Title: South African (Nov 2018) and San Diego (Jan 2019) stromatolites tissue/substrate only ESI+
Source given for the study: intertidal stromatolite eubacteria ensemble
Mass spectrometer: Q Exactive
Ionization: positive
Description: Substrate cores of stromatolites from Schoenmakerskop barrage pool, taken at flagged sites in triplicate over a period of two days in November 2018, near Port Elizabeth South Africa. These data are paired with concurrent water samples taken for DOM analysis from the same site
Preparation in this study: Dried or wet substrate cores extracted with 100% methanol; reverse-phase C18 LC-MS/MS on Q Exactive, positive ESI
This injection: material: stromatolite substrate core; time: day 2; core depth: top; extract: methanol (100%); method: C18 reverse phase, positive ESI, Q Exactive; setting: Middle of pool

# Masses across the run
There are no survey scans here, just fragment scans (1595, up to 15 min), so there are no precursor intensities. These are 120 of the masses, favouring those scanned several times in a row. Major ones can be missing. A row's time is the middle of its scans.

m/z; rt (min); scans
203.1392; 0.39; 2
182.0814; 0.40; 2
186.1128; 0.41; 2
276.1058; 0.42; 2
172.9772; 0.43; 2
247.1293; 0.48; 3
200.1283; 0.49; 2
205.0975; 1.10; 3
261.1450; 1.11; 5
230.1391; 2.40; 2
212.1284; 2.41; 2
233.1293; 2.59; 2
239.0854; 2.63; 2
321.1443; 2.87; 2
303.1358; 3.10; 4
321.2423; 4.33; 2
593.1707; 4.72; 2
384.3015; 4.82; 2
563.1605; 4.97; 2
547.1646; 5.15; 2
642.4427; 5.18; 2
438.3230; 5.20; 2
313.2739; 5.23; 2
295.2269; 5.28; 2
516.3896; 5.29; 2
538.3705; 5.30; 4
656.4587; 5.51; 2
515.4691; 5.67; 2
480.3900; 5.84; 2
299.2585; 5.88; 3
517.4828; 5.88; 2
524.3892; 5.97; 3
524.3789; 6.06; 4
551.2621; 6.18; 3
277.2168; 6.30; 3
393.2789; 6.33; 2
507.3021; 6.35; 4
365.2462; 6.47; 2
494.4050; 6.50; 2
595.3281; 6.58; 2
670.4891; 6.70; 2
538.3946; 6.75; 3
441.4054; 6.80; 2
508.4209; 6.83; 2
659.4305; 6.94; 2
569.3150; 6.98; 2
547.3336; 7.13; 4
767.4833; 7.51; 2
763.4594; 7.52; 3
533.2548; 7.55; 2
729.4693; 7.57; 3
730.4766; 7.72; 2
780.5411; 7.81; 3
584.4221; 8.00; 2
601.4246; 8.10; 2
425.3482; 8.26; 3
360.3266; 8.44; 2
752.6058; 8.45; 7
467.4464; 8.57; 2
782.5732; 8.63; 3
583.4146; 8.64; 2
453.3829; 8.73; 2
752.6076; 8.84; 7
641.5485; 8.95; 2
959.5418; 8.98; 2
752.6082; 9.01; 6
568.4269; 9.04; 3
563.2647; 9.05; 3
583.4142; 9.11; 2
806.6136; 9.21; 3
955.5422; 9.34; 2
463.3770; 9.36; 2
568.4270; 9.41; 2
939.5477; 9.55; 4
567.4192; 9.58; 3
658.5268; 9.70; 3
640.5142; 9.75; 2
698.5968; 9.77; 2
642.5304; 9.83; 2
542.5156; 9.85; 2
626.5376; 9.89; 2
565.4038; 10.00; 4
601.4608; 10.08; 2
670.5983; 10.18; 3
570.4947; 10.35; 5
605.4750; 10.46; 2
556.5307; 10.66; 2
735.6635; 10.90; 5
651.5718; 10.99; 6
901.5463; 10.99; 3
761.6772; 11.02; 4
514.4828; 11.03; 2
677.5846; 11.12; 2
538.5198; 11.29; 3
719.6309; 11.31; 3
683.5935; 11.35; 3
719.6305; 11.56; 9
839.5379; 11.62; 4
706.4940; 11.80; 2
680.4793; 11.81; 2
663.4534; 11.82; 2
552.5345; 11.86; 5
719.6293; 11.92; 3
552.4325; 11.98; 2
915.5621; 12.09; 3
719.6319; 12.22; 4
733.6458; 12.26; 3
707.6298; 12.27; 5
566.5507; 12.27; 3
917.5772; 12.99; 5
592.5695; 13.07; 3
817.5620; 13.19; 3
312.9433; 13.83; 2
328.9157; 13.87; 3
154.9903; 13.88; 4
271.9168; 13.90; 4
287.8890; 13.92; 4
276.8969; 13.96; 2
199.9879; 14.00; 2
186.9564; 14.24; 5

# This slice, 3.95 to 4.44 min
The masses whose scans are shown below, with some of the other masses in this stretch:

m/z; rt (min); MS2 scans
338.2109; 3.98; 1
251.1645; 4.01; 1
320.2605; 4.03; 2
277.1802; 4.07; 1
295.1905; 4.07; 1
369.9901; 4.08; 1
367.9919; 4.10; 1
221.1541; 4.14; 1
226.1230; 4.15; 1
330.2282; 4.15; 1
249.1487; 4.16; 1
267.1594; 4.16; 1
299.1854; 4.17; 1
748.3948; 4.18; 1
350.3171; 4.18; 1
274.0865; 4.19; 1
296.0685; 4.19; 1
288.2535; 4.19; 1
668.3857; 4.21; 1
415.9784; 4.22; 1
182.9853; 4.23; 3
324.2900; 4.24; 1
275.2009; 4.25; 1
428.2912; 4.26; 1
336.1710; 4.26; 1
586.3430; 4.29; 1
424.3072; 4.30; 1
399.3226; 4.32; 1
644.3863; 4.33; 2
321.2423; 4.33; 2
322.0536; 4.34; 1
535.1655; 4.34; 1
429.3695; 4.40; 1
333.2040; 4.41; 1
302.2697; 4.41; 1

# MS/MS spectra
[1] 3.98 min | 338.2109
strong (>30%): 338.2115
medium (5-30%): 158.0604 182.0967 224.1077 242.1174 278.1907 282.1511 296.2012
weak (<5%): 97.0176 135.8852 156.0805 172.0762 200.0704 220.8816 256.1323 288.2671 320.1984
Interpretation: Ion formula probably C22H28NO2+. (p = 0.59).
Annotated peaks:
- 338.2115 precursor
- 296.2012 C20H26NO+ loss of C2H2O
- 278.1907 C20H24N+ loss of C2H4O2
- 256.1323 C16H18NO2+ loss of C6H10
- 242.1174 C15H16NO2+ loss of C7H12
- 224.1077 C15H14NO+
- 200.0704 C12H10NO2+
- 182.0967 C13H12N+
- 172.0762 C11H10NO+
- 158.0604 C10H8NO+
- 156.0805 C11H10N+

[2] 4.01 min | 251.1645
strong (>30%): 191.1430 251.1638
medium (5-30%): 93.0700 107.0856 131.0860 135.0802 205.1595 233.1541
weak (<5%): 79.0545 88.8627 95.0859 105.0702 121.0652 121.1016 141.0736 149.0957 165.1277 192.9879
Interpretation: Ion formula C15H23O3+; adduct and structure open. (p = 1.00).
Annotated peaks:
- 251.1638 precursor
- 233.1541 C15H21O2+ loss of H2O
- 205.1595 C14H21O+ loss of CH2O2
- 191.1430 C13H19O+ loss of C2H4O2
- 165.1277 C11H17O+ loss of C4H6O2
- 149.0957 C10H13O+
- 135.0802 C9H11O+
- 131.0860 C10H11+
- 121.1016 C9H13+
- 121.0652 C8H9O+
- 107.0856 C8H11+
- 95.0859 C7H11+
- 93.0700 C7H9+
- 79.0545 C6H7+

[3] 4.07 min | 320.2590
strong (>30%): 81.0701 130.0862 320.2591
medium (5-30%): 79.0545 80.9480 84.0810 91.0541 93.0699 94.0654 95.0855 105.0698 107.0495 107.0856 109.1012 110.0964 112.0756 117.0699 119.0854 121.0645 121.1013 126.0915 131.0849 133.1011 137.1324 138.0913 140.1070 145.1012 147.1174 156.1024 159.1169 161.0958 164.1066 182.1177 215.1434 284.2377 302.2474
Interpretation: Ion formula C20H34NO2+; adduct and structure open. (p = 1.00).
Annotated peaks:
- 320.2591 precursor
- 302.2474 C20H32NO+ loss of H2O
- 284.2377 C20H30N+ loss of 2 H2O
- 182.1177 C10H16NO2+
- 164.1066 C10H14NO+
- 161.0958 C11H13O+
- 159.1169 C12H15+
- 156.1024 C8H14NO2+
- 147.1174 C11H15+
- 145.1012 C11H13+
- 140.1070 C8H14NO+
- 138.0913 C8H12NO+
- 137.1324 C10H17+
- 133.1011 C10H13+
- 131.0849 C10H11+
- 130.0862 C6H12NO2+
- 126.0915 C7H12NO+
- 121.1013 C9H13+
- 121.0645 C8H9O+
- 119.0854 C9H11+
- 117.0699 C9H9+
- 112.0756 C6H10NO+
- 110.0964 C7H12N+
- 109.1012 C8H13+
- 107.0856 C8H11+
- 107.0495 C7H7O+
- 105.0698 C8H9+
- 95.0855 C7H11+
- 94.0654 C6H8N+
- 93.0699 C7H9+
- 91.0541 C7H7+
- 84.0810 C5H10N+
- 81.0701 C6H9+
- 79.0545 C6H7+

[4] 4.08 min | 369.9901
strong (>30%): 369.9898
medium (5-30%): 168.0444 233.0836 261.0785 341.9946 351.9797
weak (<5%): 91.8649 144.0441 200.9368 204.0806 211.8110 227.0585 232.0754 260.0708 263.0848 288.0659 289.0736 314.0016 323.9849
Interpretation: Neutral losses: H2O to 351.9797, CO to 341.9946.

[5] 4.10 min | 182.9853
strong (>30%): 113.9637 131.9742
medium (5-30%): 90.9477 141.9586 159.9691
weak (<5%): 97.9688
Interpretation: Reads as inorganic or metal-containing ion. (p = 0.80)

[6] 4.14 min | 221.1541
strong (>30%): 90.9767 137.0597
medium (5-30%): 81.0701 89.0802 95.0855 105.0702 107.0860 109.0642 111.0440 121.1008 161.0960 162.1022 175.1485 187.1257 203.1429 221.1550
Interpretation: Ion formula C14H21O2+; adduct and structure open. (p = 1.00).
Annotated peaks:
- 221.1550 precursor
- 203.1429 C14H19O+ loss of H2O
- 175.1485 C13H19+ loss of CH2O2
- 161.0960 C11H13O+ loss of C3H8O
- 137.0597 C8H9O2+ loss of C6H12
- 121.1008 C9H13+
- 111.0440 C6H7O2+
- 109.0642 C7H9O+
- 107.0860 C8H11+
- 105.0702 C8H9+
- 95.0855 C7H11+
- 81.0701 C6H9+

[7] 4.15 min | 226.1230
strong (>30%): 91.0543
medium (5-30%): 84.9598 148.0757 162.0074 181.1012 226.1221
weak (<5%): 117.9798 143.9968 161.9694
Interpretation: Ion formula probably C15H16NO+. A better scan would help confirm this. (p = 0.90).
Annotated peaks:
- 226.1221 precursor
- 181.1012 C14H13+ loss of CH3NO
- 148.0757 C9H10NO+ loss of C6H6
- 91.0543 C7H7+

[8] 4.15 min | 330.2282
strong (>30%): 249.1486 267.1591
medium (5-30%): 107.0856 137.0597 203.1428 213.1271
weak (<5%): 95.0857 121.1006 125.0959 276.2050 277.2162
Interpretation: C17H32NO5+; most likely C17H28O5 as [M+NH4]+. No structure assigned. (p = 0.95).
Annotated peaks:
- 267.1591 C15H23O4+
- 249.1486 C15H21O3+
- 213.1271 C15H17O+
- 203.1428 C14H19O+
- 137.0597 C8H9O2+
- 107.0856 C8H11+
Chance of each structure for C17H28O5 [M+NH4]+:
- methyl 9-(2-methoxy-3,4-dimethyl-5-oxofuran-2-yl)nonanoate, COC(=O)CCCCCCCCC1(OC)OC(=O)C(C)=C1C, p=25%
- dimethyl 2-(2-oxocyclododecyl)propanedioate, COC(=O)C(C(=O)OC)C1CCCCCCCCCCC1=O, p=8%
- something else, p=67%

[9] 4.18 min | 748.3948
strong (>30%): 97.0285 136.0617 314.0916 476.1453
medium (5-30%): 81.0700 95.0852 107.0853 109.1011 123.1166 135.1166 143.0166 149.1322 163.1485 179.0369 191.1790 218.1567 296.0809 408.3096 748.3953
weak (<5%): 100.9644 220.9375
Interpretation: Small ions: 163.1485 C12H19+, 149.1322 C11H17+, 136.0617 C5H6N5+, 135.1166 C10H15+, 123.1166 C9H15+, 109.1011 C8H13+, 107.0853 C8H11+, 97.0285 C5H5O2+, 95.0852 C7H11+, 81.0700 C6H9+.

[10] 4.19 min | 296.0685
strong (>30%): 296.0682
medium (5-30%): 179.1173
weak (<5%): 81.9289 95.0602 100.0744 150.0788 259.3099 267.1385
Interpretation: Ion formula C18H11NNaO2+; adduct and structure open. This ion alone may not settle the call.

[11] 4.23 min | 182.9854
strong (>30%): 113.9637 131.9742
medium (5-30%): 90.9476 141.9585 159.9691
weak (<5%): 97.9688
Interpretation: Reads as inorganic or metal-containing ion. (p = 0.80)

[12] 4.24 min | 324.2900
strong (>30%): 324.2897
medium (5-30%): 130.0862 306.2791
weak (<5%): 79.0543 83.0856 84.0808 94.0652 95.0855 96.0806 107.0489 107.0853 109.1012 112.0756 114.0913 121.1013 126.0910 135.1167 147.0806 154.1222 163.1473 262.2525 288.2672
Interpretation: Ion formula C20H38NO2+; adduct and structure open. (p = 1.00).
Annotated peaks:
- 324.2897 precursor
- 306.2791 C20H36NO+ loss of H2O
- 262.2525 C18H32N+ loss of C2H6O2
- 130.0862 C6H12NO2+
- 114.0913 C6H12NO+
- 112.0756 C6H10NO+
- 109.1012 C8H13+
- 107.0853 C8H11+
- 107.0489 C7H7O+
- 96.0806 C6H10N+
- 95.0855 C7H11+
- 94.0652 C6H8N+
- 84.0808 C5H10N+
- 83.0856 C6H11+
- 79.0543 C6H7+

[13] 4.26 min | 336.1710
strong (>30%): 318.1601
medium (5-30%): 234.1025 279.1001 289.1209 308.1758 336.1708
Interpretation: C20H22N3O2+; most likely C20H21N3O2 as [M+H]+. No structure assigned. (p = 0.90).
Annotated peaks:
- 336.1708 precursor
- 318.1601 C20H20N3O+ loss of H2O
- 308.1758 C19H22N3O+ loss of CO
- 289.1209 C18H15N3O+•
- 279.1001 C16H13N3O2+•
- 234.1025 C15H12N3+

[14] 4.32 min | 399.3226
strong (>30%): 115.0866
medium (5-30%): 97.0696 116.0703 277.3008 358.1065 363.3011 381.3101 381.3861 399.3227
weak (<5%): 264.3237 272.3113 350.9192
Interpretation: Ion formula C22H43N2O4+; adduct and structure open. (p = 0.91).
Annotated peaks:
- 399.3227 precursor
- 381.3101 C22H41N2O3+ loss of H2O
- 363.3011 C22H39N2O2+ loss of 2 H2O
- 116.0703 C5H10NO2+
- 115.0866 C5H11N2O+
Chance of each structure for C22H42N2O4 [M+H]+:
- 2-(hexadecanoylamino)-5-(methylamino)-5-oxopentanoic acid, CCCCCCCCCCCCCCCC(=O)NC(CCC(=O)NC)C(=O)O, p=14%
- something else, p=86%

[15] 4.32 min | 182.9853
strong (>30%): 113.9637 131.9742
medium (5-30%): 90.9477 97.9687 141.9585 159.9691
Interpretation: Reads as inorganic or metal-containing ion. (p = 0.80)

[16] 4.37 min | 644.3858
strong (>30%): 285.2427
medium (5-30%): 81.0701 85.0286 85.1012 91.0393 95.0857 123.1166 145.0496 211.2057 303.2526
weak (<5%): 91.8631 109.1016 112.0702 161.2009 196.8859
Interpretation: Ion formula probably C29H58NO14+.
Annotated peaks:
- 303.2526 C17H35O4+
- 285.2427 C17H33O3+
- 211.2057 C14H27O+
- 145.0496 C6H9O4+
- 123.1166 C9H15+
- 109.1016 C8H13+
- 95.0857 C7H11+
- 91.0393 C3H7O3+
- 85.1012 C6H13+
- 85.0286 C4H5O2+
- 81.0701 C6H9+

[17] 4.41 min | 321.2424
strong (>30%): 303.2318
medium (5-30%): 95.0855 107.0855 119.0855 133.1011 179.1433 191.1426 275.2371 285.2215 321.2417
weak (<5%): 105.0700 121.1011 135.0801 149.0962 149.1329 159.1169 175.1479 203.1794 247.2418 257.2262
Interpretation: [M+H]+ of C20H32O3; a weak lead is 12,15-Epoxy-13,14-dimethyloctadeca-12,14,16-trienoic acid, CC=Cc1oc(CCCCCCCCCCC(=O)O)c(C)c1C or something close to it. (p = 0.56).
Annotated peaks:
- 321.2417 precursor
- 303.2318 C20H31O2+ loss of H2O
- 285.2215 C20H29O+ loss of 2 H2O
- 275.2371 C19H31O+ loss of CH2O2
- 247.2418 C18H31+ loss of C2H2O3
- 191.1426 C13H19O+
- 179.1433 C12H19O+
- 175.1479 C13H19+
- 159.1169 C12H15+
- 149.0962 C10H13O+
- 133.1011 C10H13+
- 121.1011 C9H13+
- 119.0855 C9H11+
- 107.0855 C8H11+
- 95.0855 C7H11+

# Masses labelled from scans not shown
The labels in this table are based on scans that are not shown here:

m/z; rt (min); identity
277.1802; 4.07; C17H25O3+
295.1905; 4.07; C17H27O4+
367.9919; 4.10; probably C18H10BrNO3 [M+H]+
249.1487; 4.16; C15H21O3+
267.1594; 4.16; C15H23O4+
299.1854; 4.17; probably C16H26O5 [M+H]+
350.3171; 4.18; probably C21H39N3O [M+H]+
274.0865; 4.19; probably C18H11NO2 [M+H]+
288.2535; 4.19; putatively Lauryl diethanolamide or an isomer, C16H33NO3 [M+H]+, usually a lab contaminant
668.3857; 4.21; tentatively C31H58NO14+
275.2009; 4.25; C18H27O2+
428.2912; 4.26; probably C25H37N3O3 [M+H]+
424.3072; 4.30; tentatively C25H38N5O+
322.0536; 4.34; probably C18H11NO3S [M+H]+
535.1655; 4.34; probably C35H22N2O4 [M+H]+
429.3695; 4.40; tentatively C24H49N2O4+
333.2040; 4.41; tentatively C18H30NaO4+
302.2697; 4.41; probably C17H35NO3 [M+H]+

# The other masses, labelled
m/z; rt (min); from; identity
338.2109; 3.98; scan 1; tentatively C22H28NO2+
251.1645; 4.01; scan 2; C15H23O3+
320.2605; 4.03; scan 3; C20H34NO2+
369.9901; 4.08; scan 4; unassigned
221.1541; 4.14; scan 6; C14H21O2+
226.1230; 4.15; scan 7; tentatively C15H16NO+
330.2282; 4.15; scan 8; probably C17H28O5 [M+NH4]+
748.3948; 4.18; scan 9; unassigned
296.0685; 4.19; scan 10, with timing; probably [M+Na]+ of the molecule that gives 274.0865 (C18H11NO2)
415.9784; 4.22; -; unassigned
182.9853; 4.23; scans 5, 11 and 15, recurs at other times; probably an inorganic or metal-containing ion (perhaps background, or a peak's tail)
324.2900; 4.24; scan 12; C20H38NO2+
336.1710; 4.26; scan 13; probably C20H21N3O2 [M+H]+
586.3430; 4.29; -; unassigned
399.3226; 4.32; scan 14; C22H43N2O4+
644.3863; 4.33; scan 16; tentatively C29H58NO14+
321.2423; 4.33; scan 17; tentatively 12,15-Epoxy-13,14-dimethyloctadeca-12,14,16-trienoic acid or an isomer, C20H32O3 [M+H]+

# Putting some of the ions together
- At 4.19 min, 2 masses probably come from one molecule, C18H11NO2: 274.0865 [M+H]+ and 296.0685 [M+Na]+.